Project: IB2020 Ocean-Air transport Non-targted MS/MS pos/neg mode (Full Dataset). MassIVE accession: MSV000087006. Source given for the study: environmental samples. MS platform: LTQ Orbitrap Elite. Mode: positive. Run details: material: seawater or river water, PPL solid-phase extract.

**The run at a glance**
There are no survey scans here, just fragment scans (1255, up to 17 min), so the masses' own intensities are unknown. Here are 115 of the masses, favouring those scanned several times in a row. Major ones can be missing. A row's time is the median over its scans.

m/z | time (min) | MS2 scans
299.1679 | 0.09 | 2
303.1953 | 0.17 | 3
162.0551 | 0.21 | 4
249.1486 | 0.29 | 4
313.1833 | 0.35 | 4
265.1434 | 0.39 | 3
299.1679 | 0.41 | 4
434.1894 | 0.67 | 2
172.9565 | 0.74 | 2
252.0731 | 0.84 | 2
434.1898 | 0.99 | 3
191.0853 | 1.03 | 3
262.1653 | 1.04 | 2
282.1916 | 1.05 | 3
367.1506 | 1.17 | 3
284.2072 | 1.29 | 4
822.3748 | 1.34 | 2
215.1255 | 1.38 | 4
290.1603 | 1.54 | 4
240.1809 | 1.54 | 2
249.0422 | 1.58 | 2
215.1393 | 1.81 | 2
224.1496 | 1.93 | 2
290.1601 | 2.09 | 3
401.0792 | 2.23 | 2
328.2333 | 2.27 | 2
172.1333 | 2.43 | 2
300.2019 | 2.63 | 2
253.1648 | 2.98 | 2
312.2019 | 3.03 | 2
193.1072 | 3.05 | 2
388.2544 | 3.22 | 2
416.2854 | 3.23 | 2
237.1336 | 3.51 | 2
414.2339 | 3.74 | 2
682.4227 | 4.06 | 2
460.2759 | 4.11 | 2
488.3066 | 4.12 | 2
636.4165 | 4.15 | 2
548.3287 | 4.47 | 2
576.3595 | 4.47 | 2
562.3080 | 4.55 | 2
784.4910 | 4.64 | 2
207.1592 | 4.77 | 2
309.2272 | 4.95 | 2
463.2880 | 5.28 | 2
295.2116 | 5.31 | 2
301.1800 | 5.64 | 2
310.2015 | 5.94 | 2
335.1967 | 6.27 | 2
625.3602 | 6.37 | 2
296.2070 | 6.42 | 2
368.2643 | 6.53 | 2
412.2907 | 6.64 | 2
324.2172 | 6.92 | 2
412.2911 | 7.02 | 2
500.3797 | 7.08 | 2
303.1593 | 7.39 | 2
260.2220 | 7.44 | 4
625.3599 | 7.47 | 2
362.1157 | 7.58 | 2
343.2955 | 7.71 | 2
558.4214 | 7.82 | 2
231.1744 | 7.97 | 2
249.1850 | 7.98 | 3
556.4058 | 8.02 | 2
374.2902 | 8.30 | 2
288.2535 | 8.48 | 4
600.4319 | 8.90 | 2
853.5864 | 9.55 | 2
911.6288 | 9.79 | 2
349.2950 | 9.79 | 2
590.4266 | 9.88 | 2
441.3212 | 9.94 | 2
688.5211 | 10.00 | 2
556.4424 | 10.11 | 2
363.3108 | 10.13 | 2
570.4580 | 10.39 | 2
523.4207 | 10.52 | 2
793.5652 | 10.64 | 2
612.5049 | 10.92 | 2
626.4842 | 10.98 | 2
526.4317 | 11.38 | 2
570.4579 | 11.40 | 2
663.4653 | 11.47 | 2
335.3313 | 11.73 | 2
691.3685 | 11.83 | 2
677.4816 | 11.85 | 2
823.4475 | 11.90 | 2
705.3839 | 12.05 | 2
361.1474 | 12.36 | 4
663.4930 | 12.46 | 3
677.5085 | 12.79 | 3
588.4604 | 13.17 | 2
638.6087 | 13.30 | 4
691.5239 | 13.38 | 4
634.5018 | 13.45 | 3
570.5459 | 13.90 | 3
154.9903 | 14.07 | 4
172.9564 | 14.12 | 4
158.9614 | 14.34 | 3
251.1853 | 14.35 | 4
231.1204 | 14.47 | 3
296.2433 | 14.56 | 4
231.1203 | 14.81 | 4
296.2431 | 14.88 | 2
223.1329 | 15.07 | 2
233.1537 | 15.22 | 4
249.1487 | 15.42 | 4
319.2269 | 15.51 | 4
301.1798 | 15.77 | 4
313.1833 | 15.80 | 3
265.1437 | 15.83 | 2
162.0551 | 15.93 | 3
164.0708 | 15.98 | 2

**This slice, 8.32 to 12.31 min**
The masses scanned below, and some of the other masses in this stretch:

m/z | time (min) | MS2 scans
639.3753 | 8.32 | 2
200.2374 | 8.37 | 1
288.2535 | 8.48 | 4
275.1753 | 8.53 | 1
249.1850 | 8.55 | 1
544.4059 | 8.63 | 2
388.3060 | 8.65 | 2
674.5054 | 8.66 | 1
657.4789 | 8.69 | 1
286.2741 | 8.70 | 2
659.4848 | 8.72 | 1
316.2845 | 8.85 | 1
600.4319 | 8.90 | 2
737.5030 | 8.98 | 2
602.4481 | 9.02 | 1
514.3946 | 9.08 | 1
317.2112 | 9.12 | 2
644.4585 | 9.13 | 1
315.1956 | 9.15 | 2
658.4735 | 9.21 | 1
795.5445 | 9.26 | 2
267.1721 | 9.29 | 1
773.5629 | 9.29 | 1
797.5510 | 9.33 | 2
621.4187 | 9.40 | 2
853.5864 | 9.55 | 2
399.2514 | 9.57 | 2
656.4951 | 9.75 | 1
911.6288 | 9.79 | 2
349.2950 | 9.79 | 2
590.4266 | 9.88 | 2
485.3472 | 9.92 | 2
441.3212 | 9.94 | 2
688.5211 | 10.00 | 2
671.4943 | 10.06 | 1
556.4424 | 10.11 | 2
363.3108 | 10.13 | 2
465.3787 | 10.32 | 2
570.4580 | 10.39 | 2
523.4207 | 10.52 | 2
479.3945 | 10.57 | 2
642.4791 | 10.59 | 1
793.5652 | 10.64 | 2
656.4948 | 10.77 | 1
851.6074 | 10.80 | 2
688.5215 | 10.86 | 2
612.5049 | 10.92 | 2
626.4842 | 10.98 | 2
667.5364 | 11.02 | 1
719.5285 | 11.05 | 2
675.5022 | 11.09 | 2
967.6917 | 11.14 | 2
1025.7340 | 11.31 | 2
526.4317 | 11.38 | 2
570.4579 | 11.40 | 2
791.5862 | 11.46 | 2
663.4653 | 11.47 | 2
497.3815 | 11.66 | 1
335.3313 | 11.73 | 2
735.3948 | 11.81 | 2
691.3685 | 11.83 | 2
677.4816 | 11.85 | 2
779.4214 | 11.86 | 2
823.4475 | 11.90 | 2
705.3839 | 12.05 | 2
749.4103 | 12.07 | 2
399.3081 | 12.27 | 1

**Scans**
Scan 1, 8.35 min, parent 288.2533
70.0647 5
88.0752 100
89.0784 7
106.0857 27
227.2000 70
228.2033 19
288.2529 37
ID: [M+H]+ of C16H33NO3; a weak lead is Lauryl diethanolamide, CCCCCCCCCCCC(=O)N(CCO)CCO or something close to it. Estimated probability 0.61. Class: Fatty Acyls.
Peak formulas, by exact mass:
m/z 70.0647 C4H8N+
m/z 88.0752 C4H10NO+
m/z 106.0857 C4H12NO2+
m/z 227.2000 C14H27O2+ (C2H7NO lost)
m/z 288.2529 precursor

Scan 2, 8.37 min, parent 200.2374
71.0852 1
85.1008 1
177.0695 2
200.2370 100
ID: Ion formula C13H30N+; adduct and structure open.

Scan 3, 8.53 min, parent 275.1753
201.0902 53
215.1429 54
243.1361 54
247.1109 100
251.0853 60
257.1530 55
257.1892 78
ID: Ion formula C16H23N2O2+; adduct and structure open. A better scan would help confirm this.

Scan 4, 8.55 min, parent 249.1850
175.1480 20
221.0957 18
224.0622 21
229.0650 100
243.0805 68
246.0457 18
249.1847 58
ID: Ion formula C16H25O2+; adduct and structure open. A better scan would help confirm this.

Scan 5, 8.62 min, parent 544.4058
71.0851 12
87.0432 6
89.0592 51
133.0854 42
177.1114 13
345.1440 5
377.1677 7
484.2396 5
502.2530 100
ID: Ion C26H58NO10+, likely [M+NH4]+ of C26H54O10; structure open. Estimated probability 0.87. Class: Organooxygen compounds. A better scan would help confirm this.
Peak formulas, by exact mass:
m/z 71.0851 C5H11+
m/z 87.0432 C4H7O2+
m/z 89.0592 C4H9O2+
m/z 177.1114 C8H17O4+
Chance of each structure for C26H54O10 [M+NH4]+:
CCCCCCCCOCCOCCOCCOCCOCCOCCOCCOCCOCCO: 28%
none of these: 72%

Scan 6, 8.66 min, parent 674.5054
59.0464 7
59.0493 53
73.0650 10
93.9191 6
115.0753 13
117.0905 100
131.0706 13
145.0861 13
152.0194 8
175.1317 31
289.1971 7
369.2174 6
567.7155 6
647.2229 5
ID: Likely PPG (11), CC(O)COC(C)COC(C)COC(C)COC(C)COC(C)COC(C)COC(C)COC(C)COC(C)COC(C)CO (C33H68O12, [M+NH4]+). Estimated probability 0.84. Class: Organooxygen compounds.
Peak formulas, by exact mass:
m/z 59.0493 C3H7O+
m/z 73.0650 C4H9O+
m/z 115.0753 C6H11O2+
m/z 117.0905 C6H13O2+
m/z 131.0706 C6H11O3+
m/z 145.0861 C7H13O3+
m/z 175.1317 C9H19O3+
Chance of each structure for C33H68O12 [M+NH4]+:
PPG (11), CC(O)COC(C)COC(C)COC(C)COC(C)COC(C)COC(C)COC(C)COC(C)COC(C)COC(C)CO: 84%
none of these: 16%

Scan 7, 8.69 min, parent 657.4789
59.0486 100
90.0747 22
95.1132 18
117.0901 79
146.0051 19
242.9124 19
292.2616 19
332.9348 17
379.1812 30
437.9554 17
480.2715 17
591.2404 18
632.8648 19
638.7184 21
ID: Tentative composition C33H69O12+. A better scan would help confirm this.

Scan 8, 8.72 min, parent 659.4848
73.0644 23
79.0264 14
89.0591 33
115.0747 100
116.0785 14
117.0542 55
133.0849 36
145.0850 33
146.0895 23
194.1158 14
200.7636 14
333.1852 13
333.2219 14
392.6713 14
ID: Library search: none. No formula scored well. Small ions: 145.0850 C7H13O3+, 117.0542 C5H9O3+, 115.0747 C6H11O2+, 89.0591 C4H9O2+, 73.0644 C4H9O+. Often a marker: 89.0591 (polyethylene glycol unit); isomers are possible.

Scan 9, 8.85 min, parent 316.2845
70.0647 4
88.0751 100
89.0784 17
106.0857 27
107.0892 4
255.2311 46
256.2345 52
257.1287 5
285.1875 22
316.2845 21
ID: Ion C18H38NO3+, likely [M+H]+ of C18H37NO3; structure open. Estimated probability 0.95. Class: Fatty Acyls.
Peak formulas, by exact mass:
m/z 70.0647 C4H8N+
m/z 88.0751 C4H10NO+
m/z 106.0857 C4H12NO2+
m/z 255.2311 C16H31O2+ (C2H7NO lost)
m/z 316.2845 precursor

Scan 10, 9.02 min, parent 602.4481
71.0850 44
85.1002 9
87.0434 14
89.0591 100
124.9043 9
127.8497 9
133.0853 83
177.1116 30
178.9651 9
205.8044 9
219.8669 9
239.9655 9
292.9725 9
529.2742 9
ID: [M+NH4]+ of C29H60O11; best candidate, uncertain: CCCCCCCCCOCCOCCOCCOCCOCCOCCOCCOCCOCCOCCO. Estimated probability 0.54. Class: Organooxygen compounds.
Peak formulas, by exact mass:
m/z 71.0850 C5H11+
m/z 85.1002 C6H13+
m/z 87.0434 C4H7O2+
m/z 89.0591 C4H9O2+
m/z 177.1116 C8H17O4+
Chance of each structure for C29H60O11 [M+NH4]+:
CCCCCCCCCOCCOCCOCCOCCOCCOCCOCCOCCOCCOCCO: 54%
none of these: 46%

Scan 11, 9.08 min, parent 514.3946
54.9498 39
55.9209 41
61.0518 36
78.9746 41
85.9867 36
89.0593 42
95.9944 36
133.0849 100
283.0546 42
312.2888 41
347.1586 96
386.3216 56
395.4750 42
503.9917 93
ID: Ion formula C25H56NO9+; adduct and structure open. A better scan would help confirm this.

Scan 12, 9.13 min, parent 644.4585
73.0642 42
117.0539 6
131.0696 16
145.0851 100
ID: Ion C31H66NO12+, likely [M+NH4]+ of C31H62O12; structure open. Estimated probability 0.73.
Peak formulas, by exact mass:
m/z 73.0642 C4H9O+
m/z 117.0539 C5H9O3+
m/z 131.0696 C6H11O3+
m/z 145.0851 C7H13O3+

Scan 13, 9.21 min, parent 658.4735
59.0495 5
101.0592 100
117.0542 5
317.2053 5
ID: Ion C32H68NO12+, likely [M+NH4]+ of C32H64O12; structure open. Estimated probability 0.72.
Peak formulas, by exact mass:
m/z 59.0495 C3H7O+
m/z 101.0592 C5H9O2+
m/z 117.0542 C5H9O3+
Chance of each structure for C32H64O12 [M+NH4]+:
CC(=O)OC(C)COC(C)COC(C)COC(C)COC(C)COC(C)COC(C)COC(C)COC(C)COC(C)CO (in silico): 6%
CC(=O)OCC(C)OCC(C)OCC(C)OCC(C)OCC(C)OCC(C)OCC(C)OCC(C)OCC(C)OCC(C)O (in silico): 4%
CCC(=O)OCCOCC(C)OCC(C)OCC(C)OCC(C)OCC(C)OCC(C)OCC(C)OCC(C)OCC(C)O (in silico): 3%
none of these: 87%

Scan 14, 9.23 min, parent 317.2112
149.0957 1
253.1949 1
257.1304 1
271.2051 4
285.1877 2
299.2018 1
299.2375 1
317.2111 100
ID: Ion C20H29O3+, likely [M+H]+ of C20H28O3; structure open. Estimated probability 0.71.
Peak formulas, by exact mass:
m/z 149.0957 C10H13O+
m/z 253.1949 C19H25+ (CH2O2 + H2O lost)
m/z 271.2051 C19H27O+ (CH2O2 lost)
m/z 317.2111 precursor
Chance of each structure for C20H30O4 [M+H-H2O]+:
CC(C)C1(O)C=C2C(=O)CC3C(C)(C(=O)O)CCCC3(C)C2CC1: 12%
none of these: 88%

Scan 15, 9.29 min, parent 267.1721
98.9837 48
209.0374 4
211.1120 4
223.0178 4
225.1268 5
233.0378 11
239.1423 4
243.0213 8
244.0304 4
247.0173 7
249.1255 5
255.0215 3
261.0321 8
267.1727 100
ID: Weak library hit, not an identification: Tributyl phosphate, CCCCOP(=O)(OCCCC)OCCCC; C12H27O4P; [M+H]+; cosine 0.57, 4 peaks. No formula scored well.

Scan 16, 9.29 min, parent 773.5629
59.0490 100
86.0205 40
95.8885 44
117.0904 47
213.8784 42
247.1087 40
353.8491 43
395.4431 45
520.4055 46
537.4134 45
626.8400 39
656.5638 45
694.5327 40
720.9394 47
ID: Ion formula C39H81O14+; adduct and structure open. A better scan would help confirm this.

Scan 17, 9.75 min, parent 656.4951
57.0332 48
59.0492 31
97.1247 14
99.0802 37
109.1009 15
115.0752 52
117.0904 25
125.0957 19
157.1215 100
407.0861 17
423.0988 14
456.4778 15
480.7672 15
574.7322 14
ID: Ion C33H70NO11+, likely [M+NH4]+ of C33H66O11; structure open. Estimated probability 0.90. Class: Organooxygen compounds. A better scan would help confirm this.
Peak formulas, by exact mass:
m/z 57.0332 C3H5O+
m/z 59.0492 C3H7O+
m/z 99.0802 C6H11O+
m/z 109.1009 C8H13+
m/z 115.0752 C6H11O2+
m/z 117.0904 C6H13O2+
m/z 125.0957 C8H13O+
m/z 157.1215 C9H17O2+
Chance of each structure for C33H66O11 [M+NH4]+:
C=CCOCC(C)OCC(C)OCC(C)OCC(C)OCC(C)OCC(C)OCC(C)OCC(C)OCC(C)OCC(C)O (in silico): 9%
C=CCOC(C)COC(C)COC(C)COC(C)COC(C)COC(C)COC(C)COC(C)COC(C)COC(C)CO (in silico): 7%
CCC(C)(C)C(=O)OCC(C)OCC(C)OCC(C)OCC(C)OCC(C)OCC(C)OCC(C)OCC(C)OCC(C)O: 3%
C=CCOCCCOCCCOCCCOCCCOCCCOCCCOCCCOCCCOCCCOCC(C)O: 3%
none of these: 78%

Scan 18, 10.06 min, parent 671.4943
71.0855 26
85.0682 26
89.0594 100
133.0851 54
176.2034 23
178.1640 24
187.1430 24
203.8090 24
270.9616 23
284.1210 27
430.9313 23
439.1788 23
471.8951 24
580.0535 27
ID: [M+H]+ of C34H70O12; a weak lead is CCCCCCCCCOCCOCCOCCOCCOCCOCCOCCOCCOCCOCCOCCOCCC or something close to it.

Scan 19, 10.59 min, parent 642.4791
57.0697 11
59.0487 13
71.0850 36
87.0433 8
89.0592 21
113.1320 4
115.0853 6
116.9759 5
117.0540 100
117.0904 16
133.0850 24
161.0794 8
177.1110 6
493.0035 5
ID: [M+NH4]+ of C32H64O11; a weak lead is CCCCCCCCCCCCCOCCOCCOCCOCCOCCOCCOCCOCCOCC(=O)OC or something close to it. Estimated probability 0.50. Class: Carboxylic acids and derivatives.
Peak formulas, by exact mass:
m/z 57.0697 C4H9+
m/z 59.0487 C3H7O+
m/z 71.0850 C5H11+
m/z 87.0433 C4H7O2+
m/z 89.0592 C4H9O2+
m/z 113.1320 C8H17+
m/z 117.0540 C5H9O3+
m/z 117.0904 C6H13O2+
m/z 161.0794 C7H13O4+
m/z 177.1110 C8H17O4+

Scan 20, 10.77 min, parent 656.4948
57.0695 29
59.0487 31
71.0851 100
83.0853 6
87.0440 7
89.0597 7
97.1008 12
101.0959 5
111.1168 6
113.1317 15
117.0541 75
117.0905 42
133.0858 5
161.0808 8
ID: Tentative composition C33H70NO11+. This spectrum alone may not be enough to confirm it. Estimated probability 0.52.
Peak formulas, by exact mass:
m/z 57.0695 C4H9+
m/z 59.0487 C3H7O+
m/z 71.0851 C5H11+
m/z 83.0853 C6H11+
m/z 87.0440 C4H7O2+
m/z 89.0597 C4H9O2+
m/z 97.1008 C7H13+
m/z 101.0959 C6H13O+
m/z 111.1168 C8H15+
m/z 113.1317 C8H17+
m/z 117.0541 C5H9O3+
m/z 117.0905 C6H13O2+
m/z 161.0808 C7H13O4+

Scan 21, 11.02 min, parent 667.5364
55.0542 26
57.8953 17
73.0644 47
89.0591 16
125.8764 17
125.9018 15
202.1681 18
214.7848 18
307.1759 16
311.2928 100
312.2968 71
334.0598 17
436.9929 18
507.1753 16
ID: Ion formula C36H75O10+; adduct and structure open. A better scan would help confirm this.

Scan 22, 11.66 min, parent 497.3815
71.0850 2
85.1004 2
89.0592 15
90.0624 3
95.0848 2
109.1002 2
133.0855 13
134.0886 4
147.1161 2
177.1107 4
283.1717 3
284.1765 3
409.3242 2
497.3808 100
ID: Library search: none. No formula scored well. Small ions: 147.1161 C11H15+, 109.1002 C8H13+, 95.0848 C7H11+, 89.0592 C4H9O2+, 85.1004 C6H13+, 71.0850 C5H11+. Often a marker: 89.0592 (polyethylene glycol unit); isomers are possible.

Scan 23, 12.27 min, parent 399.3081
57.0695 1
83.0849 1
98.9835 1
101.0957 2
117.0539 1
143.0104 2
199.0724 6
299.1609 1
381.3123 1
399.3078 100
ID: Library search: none. No formula scored well. Small ions: 117.0539 C5H9O3+, 101.0957 C6H13O+, 83.0849 C6H11+, 57.0695 C4H9+.

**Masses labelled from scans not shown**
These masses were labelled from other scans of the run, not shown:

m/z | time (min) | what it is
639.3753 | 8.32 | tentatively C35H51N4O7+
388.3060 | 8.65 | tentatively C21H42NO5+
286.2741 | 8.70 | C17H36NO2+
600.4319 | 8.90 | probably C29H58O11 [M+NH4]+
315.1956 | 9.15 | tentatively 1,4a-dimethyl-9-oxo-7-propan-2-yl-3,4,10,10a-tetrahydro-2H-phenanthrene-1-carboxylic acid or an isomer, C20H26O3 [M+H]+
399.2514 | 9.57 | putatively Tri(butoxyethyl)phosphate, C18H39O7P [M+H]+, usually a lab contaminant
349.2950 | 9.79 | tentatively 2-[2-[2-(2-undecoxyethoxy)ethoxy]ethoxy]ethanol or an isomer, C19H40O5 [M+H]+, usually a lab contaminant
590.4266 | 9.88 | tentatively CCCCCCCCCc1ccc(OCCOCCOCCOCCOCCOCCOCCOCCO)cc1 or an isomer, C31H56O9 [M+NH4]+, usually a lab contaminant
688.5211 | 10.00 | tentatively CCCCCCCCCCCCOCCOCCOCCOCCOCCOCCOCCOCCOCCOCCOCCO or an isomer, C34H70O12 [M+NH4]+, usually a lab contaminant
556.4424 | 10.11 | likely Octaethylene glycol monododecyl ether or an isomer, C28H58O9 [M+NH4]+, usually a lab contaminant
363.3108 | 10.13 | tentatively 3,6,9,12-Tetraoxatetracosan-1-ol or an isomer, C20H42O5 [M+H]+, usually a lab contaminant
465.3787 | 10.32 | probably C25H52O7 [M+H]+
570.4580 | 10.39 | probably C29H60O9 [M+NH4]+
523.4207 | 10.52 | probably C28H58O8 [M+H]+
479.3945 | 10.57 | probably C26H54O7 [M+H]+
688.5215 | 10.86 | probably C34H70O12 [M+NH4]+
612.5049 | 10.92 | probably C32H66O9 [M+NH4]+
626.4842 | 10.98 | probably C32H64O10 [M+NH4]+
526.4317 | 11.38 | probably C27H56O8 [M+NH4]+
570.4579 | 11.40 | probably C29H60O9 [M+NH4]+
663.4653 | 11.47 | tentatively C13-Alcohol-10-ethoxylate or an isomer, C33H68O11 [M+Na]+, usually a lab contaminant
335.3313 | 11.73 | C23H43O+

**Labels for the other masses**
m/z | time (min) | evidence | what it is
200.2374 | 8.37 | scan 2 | probably C13H30N+
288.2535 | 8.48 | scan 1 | tentatively Lauryl diethanolamide or an isomer, C16H33NO3 [M+H]+, usually a lab contaminant
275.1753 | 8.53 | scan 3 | probably C16H23N2O2+
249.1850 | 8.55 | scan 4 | probably C16H25O2+
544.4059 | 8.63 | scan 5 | probably C26H54O10 [M+NH4]+
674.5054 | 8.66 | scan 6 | likely PPG (11), C33H68O12 [M+NH4]+, usually a lab contaminant
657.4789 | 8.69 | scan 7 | tentatively C33H69O12+
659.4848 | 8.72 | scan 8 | not assigned
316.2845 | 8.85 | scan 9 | probably C18H37NO3 [M+H]+
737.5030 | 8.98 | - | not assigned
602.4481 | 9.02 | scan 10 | tentatively CCCCCCCCCOCCOCCOCCOCCOCCOCCOCCOCCOCCOCCO, C29H60O11 [M+NH4]+, usually a lab contaminant
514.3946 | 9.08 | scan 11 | probably C25H56NO9+
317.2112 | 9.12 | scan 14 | probably C20H28O3 [M+H]+
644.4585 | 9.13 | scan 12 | probably C31H62O12 [M+NH4]+
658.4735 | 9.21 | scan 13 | probably C32H64O12 [M+NH4]+
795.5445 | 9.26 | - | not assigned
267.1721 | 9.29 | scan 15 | not assigned
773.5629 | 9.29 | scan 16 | probably C39H81O14+
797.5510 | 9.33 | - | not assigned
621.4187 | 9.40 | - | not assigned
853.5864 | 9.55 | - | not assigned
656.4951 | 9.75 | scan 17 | probably C33H66O11 [M+NH4]+
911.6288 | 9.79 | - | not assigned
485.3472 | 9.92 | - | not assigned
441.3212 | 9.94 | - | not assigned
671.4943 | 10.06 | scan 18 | tentatively CCCCCCCCCOCCOCCOCCOCCOCCOCCOCCOCCOCCOCCOCCOCCC or an isomer, C34H70O12 [M+H]+, usually a lab contaminant
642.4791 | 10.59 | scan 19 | tentatively CCCCCCCCCCCCCOCCOCCOCCOCCOCCOCCOCCOCCOCC(=O)OC or an isomer, C32H64O11 [M+NH4]+, usually a lab contaminant
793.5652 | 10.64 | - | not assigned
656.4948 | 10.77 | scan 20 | tentatively C33H70NO11+
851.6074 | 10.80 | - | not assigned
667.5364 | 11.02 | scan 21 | probably C36H75O10+
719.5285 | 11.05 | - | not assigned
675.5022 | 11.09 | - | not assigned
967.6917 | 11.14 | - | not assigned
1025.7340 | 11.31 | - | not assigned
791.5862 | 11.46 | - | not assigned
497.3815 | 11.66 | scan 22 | not assigned
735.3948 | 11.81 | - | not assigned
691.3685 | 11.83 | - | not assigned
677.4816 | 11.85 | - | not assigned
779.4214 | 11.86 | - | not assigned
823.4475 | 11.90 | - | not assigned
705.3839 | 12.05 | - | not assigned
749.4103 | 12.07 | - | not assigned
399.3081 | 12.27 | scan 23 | not assigned